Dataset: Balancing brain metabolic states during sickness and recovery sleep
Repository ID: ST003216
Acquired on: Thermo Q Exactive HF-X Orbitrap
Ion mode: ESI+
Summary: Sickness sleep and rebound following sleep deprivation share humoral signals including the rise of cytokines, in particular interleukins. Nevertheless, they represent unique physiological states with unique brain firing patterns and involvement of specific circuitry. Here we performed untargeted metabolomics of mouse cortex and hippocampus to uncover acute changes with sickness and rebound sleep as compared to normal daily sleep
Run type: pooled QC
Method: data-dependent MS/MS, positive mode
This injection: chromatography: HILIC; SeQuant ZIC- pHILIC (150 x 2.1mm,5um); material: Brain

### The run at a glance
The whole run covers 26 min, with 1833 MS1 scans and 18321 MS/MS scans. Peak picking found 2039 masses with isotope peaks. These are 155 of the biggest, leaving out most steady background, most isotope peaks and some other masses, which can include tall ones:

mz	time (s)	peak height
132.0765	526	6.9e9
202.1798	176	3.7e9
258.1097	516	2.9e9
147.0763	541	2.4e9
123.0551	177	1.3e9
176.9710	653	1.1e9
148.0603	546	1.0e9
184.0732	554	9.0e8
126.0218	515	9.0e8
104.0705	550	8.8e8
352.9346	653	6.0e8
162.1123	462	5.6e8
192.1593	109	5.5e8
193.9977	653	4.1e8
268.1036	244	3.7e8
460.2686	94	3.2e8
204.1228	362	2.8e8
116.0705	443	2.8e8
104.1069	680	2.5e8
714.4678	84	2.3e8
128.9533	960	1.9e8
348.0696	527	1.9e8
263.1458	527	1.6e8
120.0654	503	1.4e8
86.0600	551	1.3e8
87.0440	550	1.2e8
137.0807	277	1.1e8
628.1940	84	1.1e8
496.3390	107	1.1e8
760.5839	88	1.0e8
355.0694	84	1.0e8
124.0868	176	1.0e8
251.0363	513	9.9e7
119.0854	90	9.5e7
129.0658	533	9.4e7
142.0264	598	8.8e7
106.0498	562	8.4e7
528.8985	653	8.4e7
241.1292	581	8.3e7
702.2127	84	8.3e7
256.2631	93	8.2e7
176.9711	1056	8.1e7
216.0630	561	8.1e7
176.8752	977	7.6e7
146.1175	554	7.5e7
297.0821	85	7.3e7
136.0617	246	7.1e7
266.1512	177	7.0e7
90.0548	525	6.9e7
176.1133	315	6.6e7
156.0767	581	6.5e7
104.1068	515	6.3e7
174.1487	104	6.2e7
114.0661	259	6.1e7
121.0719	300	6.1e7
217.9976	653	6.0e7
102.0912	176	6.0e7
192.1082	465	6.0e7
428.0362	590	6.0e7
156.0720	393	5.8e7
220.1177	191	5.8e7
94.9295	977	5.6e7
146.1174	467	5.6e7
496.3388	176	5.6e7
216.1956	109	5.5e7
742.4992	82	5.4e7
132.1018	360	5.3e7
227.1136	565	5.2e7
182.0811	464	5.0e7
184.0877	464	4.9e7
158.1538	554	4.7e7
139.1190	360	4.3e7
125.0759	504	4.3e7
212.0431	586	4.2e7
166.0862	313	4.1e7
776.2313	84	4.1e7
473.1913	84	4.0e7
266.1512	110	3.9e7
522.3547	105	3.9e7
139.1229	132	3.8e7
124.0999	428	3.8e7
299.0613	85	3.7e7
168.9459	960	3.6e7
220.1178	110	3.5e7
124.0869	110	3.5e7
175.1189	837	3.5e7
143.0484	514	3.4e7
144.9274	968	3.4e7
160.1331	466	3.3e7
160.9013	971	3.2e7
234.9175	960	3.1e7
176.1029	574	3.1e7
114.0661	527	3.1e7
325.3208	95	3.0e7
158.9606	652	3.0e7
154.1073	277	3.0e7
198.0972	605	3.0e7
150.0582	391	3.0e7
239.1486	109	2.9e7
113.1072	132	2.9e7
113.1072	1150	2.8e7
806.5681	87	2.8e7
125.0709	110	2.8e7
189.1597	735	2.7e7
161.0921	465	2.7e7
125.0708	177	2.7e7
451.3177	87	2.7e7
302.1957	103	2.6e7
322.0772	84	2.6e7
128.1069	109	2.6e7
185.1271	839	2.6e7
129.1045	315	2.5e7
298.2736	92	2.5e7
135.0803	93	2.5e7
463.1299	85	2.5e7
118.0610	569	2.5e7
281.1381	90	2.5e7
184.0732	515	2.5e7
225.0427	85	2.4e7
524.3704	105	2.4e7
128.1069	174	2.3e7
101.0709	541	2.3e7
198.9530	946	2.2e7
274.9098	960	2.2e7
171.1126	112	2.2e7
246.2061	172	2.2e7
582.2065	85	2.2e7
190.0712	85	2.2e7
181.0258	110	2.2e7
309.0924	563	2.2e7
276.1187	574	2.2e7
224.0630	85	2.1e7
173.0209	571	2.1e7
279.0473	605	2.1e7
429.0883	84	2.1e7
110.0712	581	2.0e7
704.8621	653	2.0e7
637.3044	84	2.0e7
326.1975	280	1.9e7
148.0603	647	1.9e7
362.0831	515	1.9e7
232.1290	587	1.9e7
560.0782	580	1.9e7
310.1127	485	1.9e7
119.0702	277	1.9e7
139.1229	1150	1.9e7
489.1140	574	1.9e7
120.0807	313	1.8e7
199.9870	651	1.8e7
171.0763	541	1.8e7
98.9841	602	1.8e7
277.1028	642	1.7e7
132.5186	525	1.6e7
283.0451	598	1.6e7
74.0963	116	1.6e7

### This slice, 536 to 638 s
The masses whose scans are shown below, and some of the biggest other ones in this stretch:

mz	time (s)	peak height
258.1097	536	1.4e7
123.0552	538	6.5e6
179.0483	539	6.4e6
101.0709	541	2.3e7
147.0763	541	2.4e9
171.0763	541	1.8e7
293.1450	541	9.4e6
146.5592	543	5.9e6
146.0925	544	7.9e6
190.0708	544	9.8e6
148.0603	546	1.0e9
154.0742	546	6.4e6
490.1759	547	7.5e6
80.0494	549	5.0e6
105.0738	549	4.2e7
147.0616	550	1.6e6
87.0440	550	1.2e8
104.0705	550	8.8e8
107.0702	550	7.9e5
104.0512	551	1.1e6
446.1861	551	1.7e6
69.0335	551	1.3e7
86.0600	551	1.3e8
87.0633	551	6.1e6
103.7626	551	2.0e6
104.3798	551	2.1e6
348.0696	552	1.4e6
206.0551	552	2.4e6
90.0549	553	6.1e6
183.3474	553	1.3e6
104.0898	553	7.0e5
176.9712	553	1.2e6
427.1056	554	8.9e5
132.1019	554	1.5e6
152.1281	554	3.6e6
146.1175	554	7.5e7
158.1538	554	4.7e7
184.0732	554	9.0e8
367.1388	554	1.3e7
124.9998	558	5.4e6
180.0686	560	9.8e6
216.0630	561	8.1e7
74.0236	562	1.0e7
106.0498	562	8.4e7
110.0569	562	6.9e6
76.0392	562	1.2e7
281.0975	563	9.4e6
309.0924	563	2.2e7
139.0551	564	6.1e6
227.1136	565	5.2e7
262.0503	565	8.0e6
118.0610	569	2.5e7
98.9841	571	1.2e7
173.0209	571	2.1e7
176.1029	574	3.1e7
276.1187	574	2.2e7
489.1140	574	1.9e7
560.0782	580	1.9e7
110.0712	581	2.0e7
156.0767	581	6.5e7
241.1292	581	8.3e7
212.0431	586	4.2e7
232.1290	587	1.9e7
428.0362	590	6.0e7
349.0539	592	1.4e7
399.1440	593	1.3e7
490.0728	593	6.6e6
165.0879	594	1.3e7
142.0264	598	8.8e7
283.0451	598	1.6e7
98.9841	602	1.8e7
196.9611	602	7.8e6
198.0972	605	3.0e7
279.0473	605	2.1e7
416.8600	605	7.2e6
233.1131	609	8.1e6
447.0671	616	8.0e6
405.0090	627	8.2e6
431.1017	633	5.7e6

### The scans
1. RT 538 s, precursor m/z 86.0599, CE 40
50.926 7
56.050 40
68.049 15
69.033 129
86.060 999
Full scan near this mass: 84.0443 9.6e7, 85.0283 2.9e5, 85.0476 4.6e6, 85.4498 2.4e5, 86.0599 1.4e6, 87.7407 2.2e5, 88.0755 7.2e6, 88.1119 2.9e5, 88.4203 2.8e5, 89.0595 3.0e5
Ion C4H8NO+, likely [M+H]+ of C4H7NO; structure open.
Structure candidates, most likely first: 2-Pyrrolidinone, OC1=NCCC1 as [M+H]+ 0.08; gamma-Aminobutyric acid, NCCCC(=O)O as [M+H-H2O]+ 0.07; other 0.85
Annotated peaks: 56.050 C3H6N+ loss of CH2O; 68.049 C4H6N+ loss of H2O; 69.033 C4H5O+ loss of NH3; 86.060 C4H8NO+ precursor

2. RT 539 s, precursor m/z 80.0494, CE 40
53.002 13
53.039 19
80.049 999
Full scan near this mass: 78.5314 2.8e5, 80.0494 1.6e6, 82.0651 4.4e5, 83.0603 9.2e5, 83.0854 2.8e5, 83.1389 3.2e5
Tentative composition C5H6N+. Possibly formed in the source.
Annotated peaks: 53.039 C4H5+ loss of HCN; 80.049 C5H6N+ precursor

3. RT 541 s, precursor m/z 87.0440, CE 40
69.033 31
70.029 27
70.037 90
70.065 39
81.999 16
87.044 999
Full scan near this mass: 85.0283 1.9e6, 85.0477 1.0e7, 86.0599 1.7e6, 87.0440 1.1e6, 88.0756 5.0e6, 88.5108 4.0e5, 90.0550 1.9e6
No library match. No confident formula. Neutral losses: H2O to 69.033. Fragments with one fitting formula: 69.033 C4H5O+.

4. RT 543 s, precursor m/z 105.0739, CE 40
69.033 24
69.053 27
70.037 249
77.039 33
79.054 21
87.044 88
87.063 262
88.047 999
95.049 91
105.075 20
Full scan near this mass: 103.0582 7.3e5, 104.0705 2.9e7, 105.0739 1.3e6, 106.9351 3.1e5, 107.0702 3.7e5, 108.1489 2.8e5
Tentative composition C4H10NO2+. The selected precursor is its M+1 isotope peak.

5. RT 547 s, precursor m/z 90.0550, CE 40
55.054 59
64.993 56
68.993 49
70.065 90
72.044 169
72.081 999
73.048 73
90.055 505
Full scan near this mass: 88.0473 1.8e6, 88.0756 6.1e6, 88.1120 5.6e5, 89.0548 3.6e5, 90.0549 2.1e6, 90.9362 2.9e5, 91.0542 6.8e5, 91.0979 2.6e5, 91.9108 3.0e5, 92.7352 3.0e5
Ion formula C3H8NO2+; adduct and structure open. Possibly formed in the source.

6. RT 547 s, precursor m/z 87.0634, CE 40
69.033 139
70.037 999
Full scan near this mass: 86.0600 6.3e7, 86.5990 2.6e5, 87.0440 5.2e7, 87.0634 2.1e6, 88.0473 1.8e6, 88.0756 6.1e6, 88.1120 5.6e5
Ion formula C4H8NO+; adduct and structure open. The selected precursor is its M+1 isotope peak. The spectrum may be mixed.

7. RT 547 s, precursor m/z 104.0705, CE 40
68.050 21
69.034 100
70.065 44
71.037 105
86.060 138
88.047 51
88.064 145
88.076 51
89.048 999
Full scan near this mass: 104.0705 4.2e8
Ion C4H10NO2+, likely [M+H]+ of C4H9NO2; structure open.

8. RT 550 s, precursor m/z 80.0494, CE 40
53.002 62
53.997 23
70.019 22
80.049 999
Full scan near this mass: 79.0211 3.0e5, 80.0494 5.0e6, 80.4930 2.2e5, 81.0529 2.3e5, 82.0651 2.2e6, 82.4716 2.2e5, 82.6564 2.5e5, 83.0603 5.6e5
Tentative composition C5H6N+.

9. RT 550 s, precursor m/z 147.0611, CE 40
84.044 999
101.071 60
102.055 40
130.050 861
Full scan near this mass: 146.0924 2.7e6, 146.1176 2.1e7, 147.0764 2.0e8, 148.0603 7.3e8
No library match. No confident formula. The spectrum may be mixed.

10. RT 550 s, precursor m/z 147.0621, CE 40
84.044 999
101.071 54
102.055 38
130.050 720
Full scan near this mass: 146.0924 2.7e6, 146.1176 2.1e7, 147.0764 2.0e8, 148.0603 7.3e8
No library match. No confident formula. Fragments with one fitting formula: 101.071 C4H9N2O+. The spectrum may be mixed.

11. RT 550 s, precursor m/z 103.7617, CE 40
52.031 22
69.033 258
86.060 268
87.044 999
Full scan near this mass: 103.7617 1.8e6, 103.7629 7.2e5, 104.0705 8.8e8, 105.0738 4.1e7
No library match. No confident formula. The spectrum may be mixed.

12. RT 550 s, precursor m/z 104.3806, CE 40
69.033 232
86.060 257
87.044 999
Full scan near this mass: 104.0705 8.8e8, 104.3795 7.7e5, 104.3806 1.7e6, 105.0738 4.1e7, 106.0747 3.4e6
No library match. No confident formula. The spectrum may be mixed.

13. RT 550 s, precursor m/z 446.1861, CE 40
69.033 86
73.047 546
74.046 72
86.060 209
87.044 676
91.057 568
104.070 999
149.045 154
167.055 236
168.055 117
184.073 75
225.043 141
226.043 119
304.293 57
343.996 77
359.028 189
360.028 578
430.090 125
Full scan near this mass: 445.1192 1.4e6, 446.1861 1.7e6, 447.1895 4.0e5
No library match. No confident formula. Fragments with one fitting formula: 168.055 C10H6N3+, 104.070 C4H10NO2+, 87.044 C4H7O2+, 86.060 C4H8NO+, 69.033 C4H5O+.

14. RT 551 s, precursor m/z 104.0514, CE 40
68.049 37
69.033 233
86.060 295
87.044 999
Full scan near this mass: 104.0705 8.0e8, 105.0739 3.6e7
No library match. No confident formula. The spectrum may be mixed.

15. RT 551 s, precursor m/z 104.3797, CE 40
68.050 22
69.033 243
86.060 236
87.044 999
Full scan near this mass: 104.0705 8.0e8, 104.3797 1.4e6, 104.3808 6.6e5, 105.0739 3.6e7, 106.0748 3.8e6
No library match. No confident formula. The spectrum may be mixed.

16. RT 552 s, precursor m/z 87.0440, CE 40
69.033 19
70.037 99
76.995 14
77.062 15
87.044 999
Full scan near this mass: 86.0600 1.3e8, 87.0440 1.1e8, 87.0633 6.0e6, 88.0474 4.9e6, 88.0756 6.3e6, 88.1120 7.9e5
Elutes with scan 7, and the two masses fit one molecule, C4H9NO2, as [M+H]+ there and [M+H-NH3]+ here. The ion is then C4H7O2+.

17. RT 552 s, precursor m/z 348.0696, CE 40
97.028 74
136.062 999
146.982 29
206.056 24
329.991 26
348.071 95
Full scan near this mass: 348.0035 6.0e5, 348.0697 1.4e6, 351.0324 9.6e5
[M+H]+ of C10H14N5O7P, probably adenosine 5'-monophosphate, Nc1ncnc2c1ncn2C1OC(COP(=O)(O)O)C(O)C1O.
Structure candidates for C10H14N5O7P [M+H]+, most likely first: adenosine 5'-monophosphate, Nc1ncnc2c1ncn2C1OC(COP(=O)(O)O)C(O)C1O 0.79; 2'-Adenylic acid, Nc1ncnc2c1ncn2C1OC(CO)C(O)C1OP(=O)(O)O 0.05; 3'-AMP, Nc1ncnc2c1ncn2C1OC(CO)C(OP(=O)(O)O)C1O 0.04; 7-(5-O-phosphono-ribofuranosyl)-7H-purin-2-amine, N=c1nc2ncn(C3OC(COP(=O)(O)O)C(O)C3O)c2c[nH]1 0.03; other 0.09
Annotated peaks: 97.028 C5H5O2+; 136.062 C5H6N5+ protonated adenine; 348.071 C10H15N5O7P+ precursor

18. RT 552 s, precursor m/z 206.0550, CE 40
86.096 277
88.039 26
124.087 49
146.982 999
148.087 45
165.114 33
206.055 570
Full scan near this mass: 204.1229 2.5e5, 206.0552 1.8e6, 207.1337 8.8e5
[M+Na]+ of C5H14NO4P, probably Phosphocholine, C[N+](C)(C)CCOP(=O)([O-])O. Class: Organic phosphoric acids and derivatives.
Structure candidates for C5H14NO4P [M+Na]+, most likely first: Phosphocholine, C[N+](C)(C)CCOP(=O)([O-])O 0.88; other 0.12
Annotated peaks: 86.096 C5H12N+ loss of H2NaO4P; 146.982 C2H5NaO4P+ loss of C3H9N; 206.055 C5H14NNaO4P+ precursor

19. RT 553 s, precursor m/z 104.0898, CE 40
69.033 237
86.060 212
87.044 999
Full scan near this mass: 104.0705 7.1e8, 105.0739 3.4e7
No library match. No confident formula. The spectrum may be mixed.

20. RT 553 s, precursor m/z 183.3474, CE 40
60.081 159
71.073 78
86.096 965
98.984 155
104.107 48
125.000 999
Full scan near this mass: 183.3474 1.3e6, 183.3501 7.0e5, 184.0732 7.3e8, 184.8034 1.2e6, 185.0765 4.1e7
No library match. No confident formula.

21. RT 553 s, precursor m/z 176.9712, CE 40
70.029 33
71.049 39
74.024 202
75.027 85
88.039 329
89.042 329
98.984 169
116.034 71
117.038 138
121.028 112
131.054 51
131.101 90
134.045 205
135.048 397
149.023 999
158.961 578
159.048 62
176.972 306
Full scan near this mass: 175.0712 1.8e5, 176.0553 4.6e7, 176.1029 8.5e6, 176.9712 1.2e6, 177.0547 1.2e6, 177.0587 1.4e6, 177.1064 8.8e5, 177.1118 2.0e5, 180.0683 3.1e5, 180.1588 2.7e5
Tentative composition CH7O6P2+. Much of the strong signal is not assigned to this ion. The spectrum may be mixed.

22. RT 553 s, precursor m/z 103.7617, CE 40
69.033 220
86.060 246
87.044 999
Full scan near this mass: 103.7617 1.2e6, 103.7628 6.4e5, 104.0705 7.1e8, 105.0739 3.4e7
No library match. No confident formula. The spectrum may be mixed.

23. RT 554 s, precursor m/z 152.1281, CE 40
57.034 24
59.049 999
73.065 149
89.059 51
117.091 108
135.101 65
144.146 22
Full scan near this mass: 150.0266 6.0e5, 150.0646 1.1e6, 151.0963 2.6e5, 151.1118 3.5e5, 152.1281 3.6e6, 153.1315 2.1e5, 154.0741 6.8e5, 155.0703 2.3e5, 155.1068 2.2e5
Ion C6H18NO3+, likely [M+NH4]+ of C6H14O3; structure open.
Annotated peaks: 59.049 C3H7O+; 73.065 C4H9O+; 89.059 C4H9O2+; 117.091 C6H13O2+ loss of H2O + NH3; 135.101 C6H15O3+ loss of NH3

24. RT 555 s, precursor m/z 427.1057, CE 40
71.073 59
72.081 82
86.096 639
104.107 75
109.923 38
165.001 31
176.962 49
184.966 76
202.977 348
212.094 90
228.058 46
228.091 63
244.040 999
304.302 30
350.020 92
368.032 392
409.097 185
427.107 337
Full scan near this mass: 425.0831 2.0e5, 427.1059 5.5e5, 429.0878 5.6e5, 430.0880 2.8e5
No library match. No confident formula. Neutral losses: C3H9N to 368.032. Fragments with one fitting formula: 104.107 C5H14NO+, 86.096 C5H12N+, 72.081 C4H10N+. Often a marker: 86.096 (leucine or isoleucine immonium); isomers are possible.

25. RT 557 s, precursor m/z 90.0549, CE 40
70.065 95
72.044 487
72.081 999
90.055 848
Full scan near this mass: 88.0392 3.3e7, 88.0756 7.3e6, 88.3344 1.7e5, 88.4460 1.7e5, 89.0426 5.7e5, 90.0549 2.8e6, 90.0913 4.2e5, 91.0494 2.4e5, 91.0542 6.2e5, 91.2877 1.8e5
Ion formula C3H8NO2+; adduct and structure open. Possibly formed in the source.

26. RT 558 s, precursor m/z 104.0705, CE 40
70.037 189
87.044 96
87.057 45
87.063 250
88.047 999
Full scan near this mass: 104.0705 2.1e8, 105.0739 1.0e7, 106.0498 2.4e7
Ion formula C4H10NO2+; adduct and structure open. Much of the strong signal is not assigned to this ion.

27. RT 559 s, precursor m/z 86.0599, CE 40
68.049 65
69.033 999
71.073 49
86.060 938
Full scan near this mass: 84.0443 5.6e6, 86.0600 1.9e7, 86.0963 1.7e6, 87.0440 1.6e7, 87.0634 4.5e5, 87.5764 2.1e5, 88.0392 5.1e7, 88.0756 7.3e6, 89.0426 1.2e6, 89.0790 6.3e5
This mass peaks at the same time as that of scan 7, which has this ion among its fragments, so it may be a piece formed before the scan. From this scan alone: Ion formula C4H8NO+; adduct and structure open.
Annotated peaks: 68.049 C4H6N+ loss of H2O; 69.033 C4H5O+ loss of NH3; 86.060 C4H8NO+ precursor

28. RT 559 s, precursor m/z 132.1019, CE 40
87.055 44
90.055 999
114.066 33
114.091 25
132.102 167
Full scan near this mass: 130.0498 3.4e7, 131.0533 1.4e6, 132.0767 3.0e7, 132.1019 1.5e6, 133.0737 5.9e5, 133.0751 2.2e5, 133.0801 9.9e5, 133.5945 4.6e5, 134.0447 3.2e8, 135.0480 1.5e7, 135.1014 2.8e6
Ion C6H14NO2+, likely [M+H]+ of C6H13NO2; structure open.
Structure candidates for C6H13NO2 [M+H]+, most likely first: 2-(propan-2-ylamino)propanoic acid, CC(C)NC(C)C(=O)O 0.05; Leucine, CC(C)CC(N)C(=O)O 0.05; other 0.90
Annotated peaks: 90.055 C3H8NO2+ loss of C3H6; 132.102 C6H14NO2+ precursor

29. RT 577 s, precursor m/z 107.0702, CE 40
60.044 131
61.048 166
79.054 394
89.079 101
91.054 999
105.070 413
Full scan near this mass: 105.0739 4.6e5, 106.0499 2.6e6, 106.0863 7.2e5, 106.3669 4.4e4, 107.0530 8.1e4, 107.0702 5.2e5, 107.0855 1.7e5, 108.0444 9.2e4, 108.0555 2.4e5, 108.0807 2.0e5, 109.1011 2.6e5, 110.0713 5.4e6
Tentative composition C4H11O3+. A better scan would help confirm this. Much of the strong signal is not assigned to this ion.

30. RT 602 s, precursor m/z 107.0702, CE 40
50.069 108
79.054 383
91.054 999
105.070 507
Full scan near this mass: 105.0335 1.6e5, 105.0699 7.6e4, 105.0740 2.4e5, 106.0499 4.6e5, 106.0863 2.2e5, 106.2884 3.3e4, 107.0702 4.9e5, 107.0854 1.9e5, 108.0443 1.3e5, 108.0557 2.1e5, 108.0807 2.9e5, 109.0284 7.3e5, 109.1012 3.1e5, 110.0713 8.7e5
Tentative composition C4H11O3+. Much of the strong signal is not assigned to this ion.

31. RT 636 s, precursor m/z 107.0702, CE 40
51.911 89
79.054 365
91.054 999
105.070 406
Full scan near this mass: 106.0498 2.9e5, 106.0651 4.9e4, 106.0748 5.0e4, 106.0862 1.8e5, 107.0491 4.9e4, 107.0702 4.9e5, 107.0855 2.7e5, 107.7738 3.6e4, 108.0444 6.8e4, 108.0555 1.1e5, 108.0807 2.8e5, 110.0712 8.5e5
Ion C4H11O3+, likely [M+H]+ of C4H10O3; structure open. Much of the strong signal is not assigned to this ion.

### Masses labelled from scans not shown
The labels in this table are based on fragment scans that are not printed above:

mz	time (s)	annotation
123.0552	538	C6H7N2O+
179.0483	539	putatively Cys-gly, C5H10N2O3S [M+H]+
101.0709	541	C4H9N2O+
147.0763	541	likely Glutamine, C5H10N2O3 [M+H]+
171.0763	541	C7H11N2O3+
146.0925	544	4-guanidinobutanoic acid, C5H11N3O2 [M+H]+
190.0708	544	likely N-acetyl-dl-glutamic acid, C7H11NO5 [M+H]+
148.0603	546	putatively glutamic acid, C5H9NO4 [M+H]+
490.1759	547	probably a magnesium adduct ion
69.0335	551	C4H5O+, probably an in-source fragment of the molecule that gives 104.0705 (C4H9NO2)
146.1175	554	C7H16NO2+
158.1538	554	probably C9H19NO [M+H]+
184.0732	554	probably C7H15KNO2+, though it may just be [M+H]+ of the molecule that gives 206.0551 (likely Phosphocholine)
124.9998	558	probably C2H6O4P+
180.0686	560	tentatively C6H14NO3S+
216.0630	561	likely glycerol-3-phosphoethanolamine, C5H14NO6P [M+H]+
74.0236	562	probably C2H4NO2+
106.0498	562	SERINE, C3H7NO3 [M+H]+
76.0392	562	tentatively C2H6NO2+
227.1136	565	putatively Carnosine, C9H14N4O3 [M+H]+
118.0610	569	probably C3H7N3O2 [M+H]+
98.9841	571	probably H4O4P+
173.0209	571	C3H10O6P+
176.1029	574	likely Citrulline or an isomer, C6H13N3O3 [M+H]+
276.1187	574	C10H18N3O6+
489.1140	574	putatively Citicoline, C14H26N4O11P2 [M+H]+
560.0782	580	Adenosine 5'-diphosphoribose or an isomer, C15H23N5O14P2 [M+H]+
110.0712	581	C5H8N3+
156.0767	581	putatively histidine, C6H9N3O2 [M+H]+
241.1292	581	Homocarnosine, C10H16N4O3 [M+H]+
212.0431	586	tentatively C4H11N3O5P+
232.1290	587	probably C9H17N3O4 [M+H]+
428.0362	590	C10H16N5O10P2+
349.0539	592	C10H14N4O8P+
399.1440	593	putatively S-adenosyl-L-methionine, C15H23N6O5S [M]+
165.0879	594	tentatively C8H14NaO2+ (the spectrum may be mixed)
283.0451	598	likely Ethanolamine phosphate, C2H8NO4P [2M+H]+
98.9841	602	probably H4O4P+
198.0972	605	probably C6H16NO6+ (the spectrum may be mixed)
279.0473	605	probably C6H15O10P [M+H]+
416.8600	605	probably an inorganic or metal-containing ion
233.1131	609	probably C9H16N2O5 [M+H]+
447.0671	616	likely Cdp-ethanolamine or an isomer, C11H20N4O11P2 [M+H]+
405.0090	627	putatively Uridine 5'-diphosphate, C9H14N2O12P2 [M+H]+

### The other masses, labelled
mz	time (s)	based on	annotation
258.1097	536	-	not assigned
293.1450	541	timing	probably [2M+H]+ of the molecule that gives 147.0763 (likely Glutamine)
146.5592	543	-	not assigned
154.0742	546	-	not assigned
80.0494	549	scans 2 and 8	tentatively C5H6N+
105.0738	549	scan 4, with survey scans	probably an isotope peak of 104.0705
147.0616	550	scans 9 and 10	not assigned
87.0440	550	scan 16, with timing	probably [M+H-NH3]+ of the molecule that gives 104.0705 (C4H9NO2)
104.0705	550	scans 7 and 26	probably C4H9NO2 [M+H]+
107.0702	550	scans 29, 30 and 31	probably C4H10O3 [M+H]+ (the spectrum may be mixed)
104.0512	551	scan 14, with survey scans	probably an isotope peak of 102.0549
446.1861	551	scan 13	not assigned
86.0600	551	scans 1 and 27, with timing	C4H8NO+, probably an in-source fragment of the molecule that gives 104.0705 (C4H9NO2)
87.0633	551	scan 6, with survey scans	probably an isotope peak of 86.0600
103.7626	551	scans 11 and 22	not assigned
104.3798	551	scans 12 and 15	not assigned
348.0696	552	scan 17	likely adenosine 5'-monophosphate, C10H14N5O7P [M+H]+
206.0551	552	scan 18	likely Phosphocholine, C5H14NO4P [M+Na]+
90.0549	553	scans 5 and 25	probably C3H8NO2+
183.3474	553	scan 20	not assigned
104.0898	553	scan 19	not assigned
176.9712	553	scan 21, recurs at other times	tentatively CH7O6P2+ (the spectrum may be mixed) (perhaps background, or a peak's tail)
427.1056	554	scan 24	not assigned
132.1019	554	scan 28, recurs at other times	probably C6H13NO2 [M+H]+ (perhaps background, or a peak's tail)
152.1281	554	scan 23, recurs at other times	probably C6H14O3 [M+NH4]+ (perhaps background, or a peak's tail)
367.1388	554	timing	probably [2M+H]+ of the molecule that gives 206.0551 (likely Phosphocholine)
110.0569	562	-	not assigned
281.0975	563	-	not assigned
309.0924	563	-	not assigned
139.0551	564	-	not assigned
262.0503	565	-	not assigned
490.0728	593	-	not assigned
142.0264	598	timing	probably [M+H]+ of the molecule that gives 283.0451 (likely Ethanolamine phosphate)
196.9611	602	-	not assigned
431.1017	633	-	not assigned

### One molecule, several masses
- At 541 s, 2 masses probably come from one molecule, likely Glutamine (C5H10N2O3): 147.0763 [M+H]+ and 293.1450 [2M+H]+.
- At 550 s, 4 masses probably come from one molecule, C4H9NO2: 104.0705 [M+H]+, 87.0440 [M+H-NH3]+, 69.0335 fragment and 86.0600 fragment.
- At 552 s, 2 masses probably come from one molecule, likely Phosphocholine (C5H14NO4P): 206.0551 [M+Na]+ and 367.1388 [2M+H]+.
- At 598 s, 2 masses probably come from one molecule, likely Ethanolamine phosphate (C2H8NO4P): 283.0451 [2M+H]+ and 142.0264 [M+H]+.